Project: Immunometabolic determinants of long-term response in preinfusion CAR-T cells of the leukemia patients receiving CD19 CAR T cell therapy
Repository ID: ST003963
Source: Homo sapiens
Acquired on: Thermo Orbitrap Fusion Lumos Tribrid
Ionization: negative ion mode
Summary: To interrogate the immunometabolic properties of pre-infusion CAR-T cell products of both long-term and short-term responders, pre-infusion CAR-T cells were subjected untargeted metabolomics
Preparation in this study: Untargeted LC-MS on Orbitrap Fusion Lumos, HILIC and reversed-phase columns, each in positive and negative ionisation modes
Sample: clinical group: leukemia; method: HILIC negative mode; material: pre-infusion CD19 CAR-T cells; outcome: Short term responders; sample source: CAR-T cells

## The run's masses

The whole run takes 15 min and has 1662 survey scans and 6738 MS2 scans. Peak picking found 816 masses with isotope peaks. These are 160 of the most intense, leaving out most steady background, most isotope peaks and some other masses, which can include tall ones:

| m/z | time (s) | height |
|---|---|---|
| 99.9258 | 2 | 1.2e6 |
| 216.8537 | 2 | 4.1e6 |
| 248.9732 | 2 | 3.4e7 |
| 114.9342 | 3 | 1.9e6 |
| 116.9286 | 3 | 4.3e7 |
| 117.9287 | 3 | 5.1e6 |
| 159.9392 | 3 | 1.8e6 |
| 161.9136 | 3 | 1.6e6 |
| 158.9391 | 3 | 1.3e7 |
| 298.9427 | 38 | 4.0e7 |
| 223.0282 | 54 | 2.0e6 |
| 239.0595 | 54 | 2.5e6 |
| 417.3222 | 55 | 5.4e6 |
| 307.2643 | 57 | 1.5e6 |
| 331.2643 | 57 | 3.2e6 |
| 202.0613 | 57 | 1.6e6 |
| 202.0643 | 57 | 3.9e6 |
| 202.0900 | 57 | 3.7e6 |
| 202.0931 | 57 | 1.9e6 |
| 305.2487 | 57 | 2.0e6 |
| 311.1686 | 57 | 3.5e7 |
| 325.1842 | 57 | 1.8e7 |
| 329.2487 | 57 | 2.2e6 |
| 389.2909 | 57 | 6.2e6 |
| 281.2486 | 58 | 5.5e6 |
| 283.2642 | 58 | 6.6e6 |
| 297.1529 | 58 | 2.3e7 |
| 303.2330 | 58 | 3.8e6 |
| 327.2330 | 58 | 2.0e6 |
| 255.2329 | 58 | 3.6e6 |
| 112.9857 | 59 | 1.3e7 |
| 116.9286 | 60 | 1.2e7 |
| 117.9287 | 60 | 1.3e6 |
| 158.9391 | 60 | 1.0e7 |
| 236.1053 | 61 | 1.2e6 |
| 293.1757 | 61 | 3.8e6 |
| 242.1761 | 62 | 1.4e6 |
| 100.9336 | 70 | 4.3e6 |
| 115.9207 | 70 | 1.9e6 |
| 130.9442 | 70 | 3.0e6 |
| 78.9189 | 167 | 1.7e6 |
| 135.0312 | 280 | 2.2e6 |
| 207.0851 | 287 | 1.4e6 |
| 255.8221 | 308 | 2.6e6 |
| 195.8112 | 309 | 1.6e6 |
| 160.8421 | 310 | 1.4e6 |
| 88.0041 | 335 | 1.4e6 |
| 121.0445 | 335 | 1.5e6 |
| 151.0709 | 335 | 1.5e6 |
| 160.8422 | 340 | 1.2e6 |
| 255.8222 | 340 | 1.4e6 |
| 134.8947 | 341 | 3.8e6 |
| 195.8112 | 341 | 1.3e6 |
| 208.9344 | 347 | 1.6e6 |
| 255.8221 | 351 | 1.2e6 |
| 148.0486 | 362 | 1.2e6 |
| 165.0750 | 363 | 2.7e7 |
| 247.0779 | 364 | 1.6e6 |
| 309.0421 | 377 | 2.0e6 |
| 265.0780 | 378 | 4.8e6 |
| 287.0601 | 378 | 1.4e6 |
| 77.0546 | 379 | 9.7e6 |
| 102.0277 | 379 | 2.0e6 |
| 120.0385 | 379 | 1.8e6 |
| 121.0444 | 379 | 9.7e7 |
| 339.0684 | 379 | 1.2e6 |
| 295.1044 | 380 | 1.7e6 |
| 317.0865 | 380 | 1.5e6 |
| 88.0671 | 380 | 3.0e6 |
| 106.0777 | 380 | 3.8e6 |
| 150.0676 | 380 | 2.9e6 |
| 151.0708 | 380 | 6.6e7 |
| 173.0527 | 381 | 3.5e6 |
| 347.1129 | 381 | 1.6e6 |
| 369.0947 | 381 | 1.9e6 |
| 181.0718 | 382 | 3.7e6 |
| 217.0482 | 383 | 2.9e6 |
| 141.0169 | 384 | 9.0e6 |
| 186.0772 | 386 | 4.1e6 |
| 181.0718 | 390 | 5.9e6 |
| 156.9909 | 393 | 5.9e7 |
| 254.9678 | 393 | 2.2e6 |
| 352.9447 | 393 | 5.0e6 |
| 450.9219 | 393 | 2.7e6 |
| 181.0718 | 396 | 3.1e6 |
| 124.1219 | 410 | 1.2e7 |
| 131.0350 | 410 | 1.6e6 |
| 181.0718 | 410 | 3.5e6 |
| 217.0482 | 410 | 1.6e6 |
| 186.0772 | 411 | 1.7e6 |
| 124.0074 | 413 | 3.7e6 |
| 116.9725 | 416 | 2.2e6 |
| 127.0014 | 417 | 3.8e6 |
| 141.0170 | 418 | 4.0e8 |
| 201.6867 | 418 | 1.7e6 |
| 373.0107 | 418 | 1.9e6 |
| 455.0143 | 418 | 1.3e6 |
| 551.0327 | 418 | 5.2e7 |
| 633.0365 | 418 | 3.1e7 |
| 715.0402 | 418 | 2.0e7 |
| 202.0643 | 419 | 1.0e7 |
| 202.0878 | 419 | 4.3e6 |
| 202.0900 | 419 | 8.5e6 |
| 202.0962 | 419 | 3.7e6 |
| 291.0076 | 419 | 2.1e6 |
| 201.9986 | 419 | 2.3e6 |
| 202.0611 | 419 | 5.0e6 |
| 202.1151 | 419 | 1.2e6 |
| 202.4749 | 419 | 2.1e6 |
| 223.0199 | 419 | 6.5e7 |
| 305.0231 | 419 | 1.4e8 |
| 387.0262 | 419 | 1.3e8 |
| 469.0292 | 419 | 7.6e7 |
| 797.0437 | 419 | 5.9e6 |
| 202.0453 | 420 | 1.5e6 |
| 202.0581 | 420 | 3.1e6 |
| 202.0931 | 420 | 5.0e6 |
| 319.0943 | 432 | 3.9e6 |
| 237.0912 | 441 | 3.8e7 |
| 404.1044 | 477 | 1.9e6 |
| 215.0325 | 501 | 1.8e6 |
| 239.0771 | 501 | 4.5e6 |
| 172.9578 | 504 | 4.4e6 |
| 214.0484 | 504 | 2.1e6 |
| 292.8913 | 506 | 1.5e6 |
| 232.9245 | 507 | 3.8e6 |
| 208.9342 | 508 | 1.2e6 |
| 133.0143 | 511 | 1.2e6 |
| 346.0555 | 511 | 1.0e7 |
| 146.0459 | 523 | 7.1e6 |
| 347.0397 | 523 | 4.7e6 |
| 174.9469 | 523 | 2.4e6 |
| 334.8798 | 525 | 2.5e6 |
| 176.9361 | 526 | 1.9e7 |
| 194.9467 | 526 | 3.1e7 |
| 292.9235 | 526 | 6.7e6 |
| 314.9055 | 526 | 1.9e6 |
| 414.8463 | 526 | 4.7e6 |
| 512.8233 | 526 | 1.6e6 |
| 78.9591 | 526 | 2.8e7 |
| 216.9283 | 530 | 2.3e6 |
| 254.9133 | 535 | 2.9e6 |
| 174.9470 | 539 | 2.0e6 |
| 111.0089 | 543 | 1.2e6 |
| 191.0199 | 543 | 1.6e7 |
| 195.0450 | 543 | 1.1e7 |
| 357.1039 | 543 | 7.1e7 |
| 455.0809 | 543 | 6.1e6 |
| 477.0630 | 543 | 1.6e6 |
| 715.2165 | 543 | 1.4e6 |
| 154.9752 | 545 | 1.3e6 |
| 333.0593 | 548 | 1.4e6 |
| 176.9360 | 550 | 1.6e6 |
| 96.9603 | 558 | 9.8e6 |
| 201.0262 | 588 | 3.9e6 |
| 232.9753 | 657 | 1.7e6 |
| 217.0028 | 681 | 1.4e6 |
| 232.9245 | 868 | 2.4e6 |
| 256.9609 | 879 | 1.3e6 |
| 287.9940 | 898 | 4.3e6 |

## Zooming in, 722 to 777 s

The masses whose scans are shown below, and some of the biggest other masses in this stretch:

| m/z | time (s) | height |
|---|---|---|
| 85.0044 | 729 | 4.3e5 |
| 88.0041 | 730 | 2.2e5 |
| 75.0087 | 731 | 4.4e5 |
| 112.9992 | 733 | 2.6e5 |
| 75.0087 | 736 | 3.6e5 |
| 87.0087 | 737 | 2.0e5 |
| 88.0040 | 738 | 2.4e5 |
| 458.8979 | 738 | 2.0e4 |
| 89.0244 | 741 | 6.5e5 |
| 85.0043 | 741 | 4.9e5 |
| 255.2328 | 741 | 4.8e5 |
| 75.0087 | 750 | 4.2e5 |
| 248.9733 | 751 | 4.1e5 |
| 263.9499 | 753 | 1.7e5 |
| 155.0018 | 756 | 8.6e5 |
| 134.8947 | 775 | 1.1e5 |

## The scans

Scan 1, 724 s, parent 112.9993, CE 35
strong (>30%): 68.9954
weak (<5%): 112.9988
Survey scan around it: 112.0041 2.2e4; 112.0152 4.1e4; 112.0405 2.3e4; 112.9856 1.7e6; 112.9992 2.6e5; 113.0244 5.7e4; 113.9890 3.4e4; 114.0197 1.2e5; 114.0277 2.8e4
Tentative composition C3HN2O3-. This scan alone may not settle the call. Some main peaks are unassigned, so the spectrum may be mixed. The spectrum may be mixed.

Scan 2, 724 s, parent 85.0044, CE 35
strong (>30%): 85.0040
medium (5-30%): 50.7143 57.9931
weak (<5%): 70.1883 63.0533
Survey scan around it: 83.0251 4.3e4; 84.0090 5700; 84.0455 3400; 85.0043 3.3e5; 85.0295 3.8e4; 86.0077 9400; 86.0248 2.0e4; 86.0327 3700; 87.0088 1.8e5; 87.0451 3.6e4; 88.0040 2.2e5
Likely formula C2H2N2O2 ([M-H]-, ion C2HN2O2-).

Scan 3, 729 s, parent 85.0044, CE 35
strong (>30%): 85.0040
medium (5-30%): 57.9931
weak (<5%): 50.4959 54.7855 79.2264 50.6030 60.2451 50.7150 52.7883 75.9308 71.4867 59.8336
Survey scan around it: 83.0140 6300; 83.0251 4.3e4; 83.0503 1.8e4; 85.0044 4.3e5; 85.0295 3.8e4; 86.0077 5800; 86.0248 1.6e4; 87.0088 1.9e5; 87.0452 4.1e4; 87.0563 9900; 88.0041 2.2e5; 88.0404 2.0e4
The ion is C2HN2O2-. This scan alone may not settle the call.

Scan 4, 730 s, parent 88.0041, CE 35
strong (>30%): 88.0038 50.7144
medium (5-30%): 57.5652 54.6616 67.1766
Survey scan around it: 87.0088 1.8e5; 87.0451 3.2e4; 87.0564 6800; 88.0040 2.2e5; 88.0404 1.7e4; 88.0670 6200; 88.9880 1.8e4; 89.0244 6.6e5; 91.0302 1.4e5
The ion is C2H2NO3-. This scan alone may not settle the call.

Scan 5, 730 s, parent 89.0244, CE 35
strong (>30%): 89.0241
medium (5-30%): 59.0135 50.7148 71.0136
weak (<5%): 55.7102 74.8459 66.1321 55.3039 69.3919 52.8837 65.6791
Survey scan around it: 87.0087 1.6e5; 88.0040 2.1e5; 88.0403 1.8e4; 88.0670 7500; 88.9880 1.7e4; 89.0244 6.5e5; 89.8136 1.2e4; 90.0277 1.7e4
Tentatively Glyceraldehyde, O=CC(O)CO or a related isomer (C3H6O3, [M-H]-).

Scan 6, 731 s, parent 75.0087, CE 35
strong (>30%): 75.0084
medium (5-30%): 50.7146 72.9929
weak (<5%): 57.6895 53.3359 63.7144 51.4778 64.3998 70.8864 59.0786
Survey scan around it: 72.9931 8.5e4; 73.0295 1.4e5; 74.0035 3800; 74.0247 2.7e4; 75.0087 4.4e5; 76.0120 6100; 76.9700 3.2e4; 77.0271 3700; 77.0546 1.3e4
Likely formula C2H4O3 ([M-H]-, ion C2H3O3-).

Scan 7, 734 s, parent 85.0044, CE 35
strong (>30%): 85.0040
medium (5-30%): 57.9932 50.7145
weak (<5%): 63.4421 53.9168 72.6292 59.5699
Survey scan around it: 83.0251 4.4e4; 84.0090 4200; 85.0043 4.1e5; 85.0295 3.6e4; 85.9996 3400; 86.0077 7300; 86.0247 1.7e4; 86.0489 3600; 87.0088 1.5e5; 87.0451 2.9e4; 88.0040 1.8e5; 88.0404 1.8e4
Likely formula C2H2N2O2 ([M-H]-, ion C2HN2O2-).

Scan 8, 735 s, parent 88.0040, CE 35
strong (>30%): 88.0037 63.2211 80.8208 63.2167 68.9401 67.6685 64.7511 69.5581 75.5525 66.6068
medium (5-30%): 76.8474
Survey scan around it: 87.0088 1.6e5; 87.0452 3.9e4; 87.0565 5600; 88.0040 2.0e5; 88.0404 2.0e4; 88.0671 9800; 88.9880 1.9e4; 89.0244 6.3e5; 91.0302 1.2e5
The ion is C2H2NO3-. This scan alone may not settle the call. Some main peaks are unassigned, so the spectrum may be mixed.

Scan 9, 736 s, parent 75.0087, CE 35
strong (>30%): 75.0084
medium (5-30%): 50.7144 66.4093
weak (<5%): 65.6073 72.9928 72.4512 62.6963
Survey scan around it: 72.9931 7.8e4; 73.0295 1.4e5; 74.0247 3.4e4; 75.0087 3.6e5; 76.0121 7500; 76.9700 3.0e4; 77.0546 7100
The ion is C2H3O3-. This scan alone may not settle the call.

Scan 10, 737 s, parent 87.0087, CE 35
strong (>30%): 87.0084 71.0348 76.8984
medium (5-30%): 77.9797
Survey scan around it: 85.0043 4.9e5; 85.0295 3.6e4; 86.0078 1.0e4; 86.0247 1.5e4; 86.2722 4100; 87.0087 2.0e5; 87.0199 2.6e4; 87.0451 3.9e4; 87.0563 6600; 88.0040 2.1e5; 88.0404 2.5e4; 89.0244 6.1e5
The ion is C3H3O3-.

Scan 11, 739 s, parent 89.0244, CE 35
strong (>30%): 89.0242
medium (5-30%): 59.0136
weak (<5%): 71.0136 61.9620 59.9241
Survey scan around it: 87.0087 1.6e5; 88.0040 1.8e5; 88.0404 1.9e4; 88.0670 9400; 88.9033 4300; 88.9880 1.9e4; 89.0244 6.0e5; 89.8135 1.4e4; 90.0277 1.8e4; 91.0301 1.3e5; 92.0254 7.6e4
Likely formula C3H6O3 ([M-H]-, ion C3H5O3-). Estimated probability 0.89.

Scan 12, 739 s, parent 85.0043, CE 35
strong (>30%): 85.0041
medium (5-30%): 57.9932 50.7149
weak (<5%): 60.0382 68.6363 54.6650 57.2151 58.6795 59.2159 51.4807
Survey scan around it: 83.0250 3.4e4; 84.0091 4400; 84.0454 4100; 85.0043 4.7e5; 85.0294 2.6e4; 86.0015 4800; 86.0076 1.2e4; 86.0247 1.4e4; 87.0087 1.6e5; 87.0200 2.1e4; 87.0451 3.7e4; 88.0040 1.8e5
The ion is C2HN2O2-. This scan alone may not settle the call.

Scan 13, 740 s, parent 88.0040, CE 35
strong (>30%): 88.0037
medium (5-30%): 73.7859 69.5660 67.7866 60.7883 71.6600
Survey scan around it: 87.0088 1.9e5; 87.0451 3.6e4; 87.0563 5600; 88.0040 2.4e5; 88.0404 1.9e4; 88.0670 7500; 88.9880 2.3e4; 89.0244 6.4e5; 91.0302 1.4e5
The ion is C2H2NO3-. This scan alone may not settle the call.

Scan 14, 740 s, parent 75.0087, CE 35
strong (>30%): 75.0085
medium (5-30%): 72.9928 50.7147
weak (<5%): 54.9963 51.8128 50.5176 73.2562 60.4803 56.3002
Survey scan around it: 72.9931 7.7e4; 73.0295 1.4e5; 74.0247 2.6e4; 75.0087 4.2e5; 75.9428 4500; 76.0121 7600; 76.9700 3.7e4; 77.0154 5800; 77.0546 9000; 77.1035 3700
The ion is C2H3O3-. This scan alone may not settle the call.

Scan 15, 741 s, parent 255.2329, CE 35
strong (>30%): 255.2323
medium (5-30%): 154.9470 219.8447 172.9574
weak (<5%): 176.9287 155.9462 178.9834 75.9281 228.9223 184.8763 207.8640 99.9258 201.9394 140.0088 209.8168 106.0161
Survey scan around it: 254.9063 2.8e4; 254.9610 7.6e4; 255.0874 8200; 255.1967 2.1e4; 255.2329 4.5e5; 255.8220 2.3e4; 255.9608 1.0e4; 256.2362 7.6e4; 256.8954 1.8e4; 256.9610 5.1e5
The ion is C16H31O2-.

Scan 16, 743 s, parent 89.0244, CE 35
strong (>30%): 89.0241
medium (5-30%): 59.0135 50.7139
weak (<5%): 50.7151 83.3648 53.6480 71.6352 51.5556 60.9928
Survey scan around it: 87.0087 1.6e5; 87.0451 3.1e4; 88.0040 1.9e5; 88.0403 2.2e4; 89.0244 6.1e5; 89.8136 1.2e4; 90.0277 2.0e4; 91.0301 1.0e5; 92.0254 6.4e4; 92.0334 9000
Likely formula C3H6O3 ([M-H]-, ion C3H5O3-).

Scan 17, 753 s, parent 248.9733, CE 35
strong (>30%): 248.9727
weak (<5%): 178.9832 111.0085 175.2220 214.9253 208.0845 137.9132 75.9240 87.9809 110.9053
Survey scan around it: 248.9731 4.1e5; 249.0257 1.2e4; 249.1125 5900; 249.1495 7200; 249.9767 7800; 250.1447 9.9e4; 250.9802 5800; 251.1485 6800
Reads as inorganic or metal-containing ion. Estimated probability 0.65.

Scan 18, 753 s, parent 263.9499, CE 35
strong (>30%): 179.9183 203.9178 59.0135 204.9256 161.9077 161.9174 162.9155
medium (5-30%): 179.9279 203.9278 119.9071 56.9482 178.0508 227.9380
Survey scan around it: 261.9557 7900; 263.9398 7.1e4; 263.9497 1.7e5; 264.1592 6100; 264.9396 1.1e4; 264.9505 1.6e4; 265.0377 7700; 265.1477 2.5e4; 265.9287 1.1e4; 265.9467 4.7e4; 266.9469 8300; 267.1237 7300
Reads as inorganic or metal-containing ion. Estimated probability 0.80.

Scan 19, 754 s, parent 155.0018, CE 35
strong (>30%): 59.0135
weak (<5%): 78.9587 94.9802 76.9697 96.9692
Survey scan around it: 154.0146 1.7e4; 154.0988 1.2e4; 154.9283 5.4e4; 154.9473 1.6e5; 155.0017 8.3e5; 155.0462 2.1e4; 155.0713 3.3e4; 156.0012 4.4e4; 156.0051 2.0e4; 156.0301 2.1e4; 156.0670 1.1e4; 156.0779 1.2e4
Tentative composition C3H7O5S-. The call may need more than this one scan. Estimated probability 0.84.
Structure candidates for C3H8O5S [M-H]-, most likely first:
  LLQ, O=S(=O)(O)CC(O)CO (45%)
  2,2-dihydroxypropane-1-sulfonic acid, CC(O)(O)CS(=O)(=O)O (3%)
  not listed (52%)

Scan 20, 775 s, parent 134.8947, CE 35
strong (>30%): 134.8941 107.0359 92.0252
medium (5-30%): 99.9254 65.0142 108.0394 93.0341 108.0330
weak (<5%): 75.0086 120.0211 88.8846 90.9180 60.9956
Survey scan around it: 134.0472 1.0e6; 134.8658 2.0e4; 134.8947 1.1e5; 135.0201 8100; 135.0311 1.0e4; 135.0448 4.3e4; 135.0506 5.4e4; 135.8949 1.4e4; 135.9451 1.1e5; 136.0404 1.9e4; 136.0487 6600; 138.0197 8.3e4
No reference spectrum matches. Formula: undetermined. The spectrum may be mixed.

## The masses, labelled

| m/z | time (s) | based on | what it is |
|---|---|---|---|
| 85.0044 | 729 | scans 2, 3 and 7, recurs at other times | probably C2H2N2O2 [M-H]- (perhaps background, or a peak's tail) |
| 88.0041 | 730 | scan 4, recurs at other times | probably C2H2NO3- (perhaps background, or a peak's tail) |
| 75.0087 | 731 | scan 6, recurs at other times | probably C2H4O3 [M-H]- (perhaps background, or a peak's tail) |
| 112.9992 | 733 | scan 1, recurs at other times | tentatively C3HN2O3- (the spectrum may be mixed) (perhaps background, or a peak's tail) |
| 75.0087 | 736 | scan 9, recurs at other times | probably C2H3O3- (perhaps background, or a peak's tail) |
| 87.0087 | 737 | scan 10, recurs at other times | probably C3H3O3- (perhaps background, or a peak's tail) |
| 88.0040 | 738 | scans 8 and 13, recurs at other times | probably C2H2NO3- (the spectrum may be mixed) (perhaps background, or a peak's tail) |
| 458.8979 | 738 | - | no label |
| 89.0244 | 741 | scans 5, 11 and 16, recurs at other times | tentatively Glyceraldehyde or an isomer, C3H6O3 [M-H]- (perhaps background, or a peak's tail) |
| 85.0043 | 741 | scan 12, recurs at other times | probably C2HN2O2- (perhaps background, or a peak's tail) |
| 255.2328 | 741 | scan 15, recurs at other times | probably C16H31O2- (perhaps background, or a peak's tail) |
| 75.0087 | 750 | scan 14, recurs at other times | probably C2H3O3- (perhaps background, or a peak's tail) |
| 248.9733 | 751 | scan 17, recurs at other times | probably an inorganic or metal-containing ion (perhaps background, or a peak's tail) |
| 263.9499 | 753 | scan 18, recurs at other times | probably an inorganic or metal-containing ion (perhaps background, or a peak's tail) |
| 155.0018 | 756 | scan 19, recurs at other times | tentatively C3H7O5S- (perhaps background, or a peak's tail) |
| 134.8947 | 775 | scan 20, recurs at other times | no label (perhaps background, or a peak's tail) |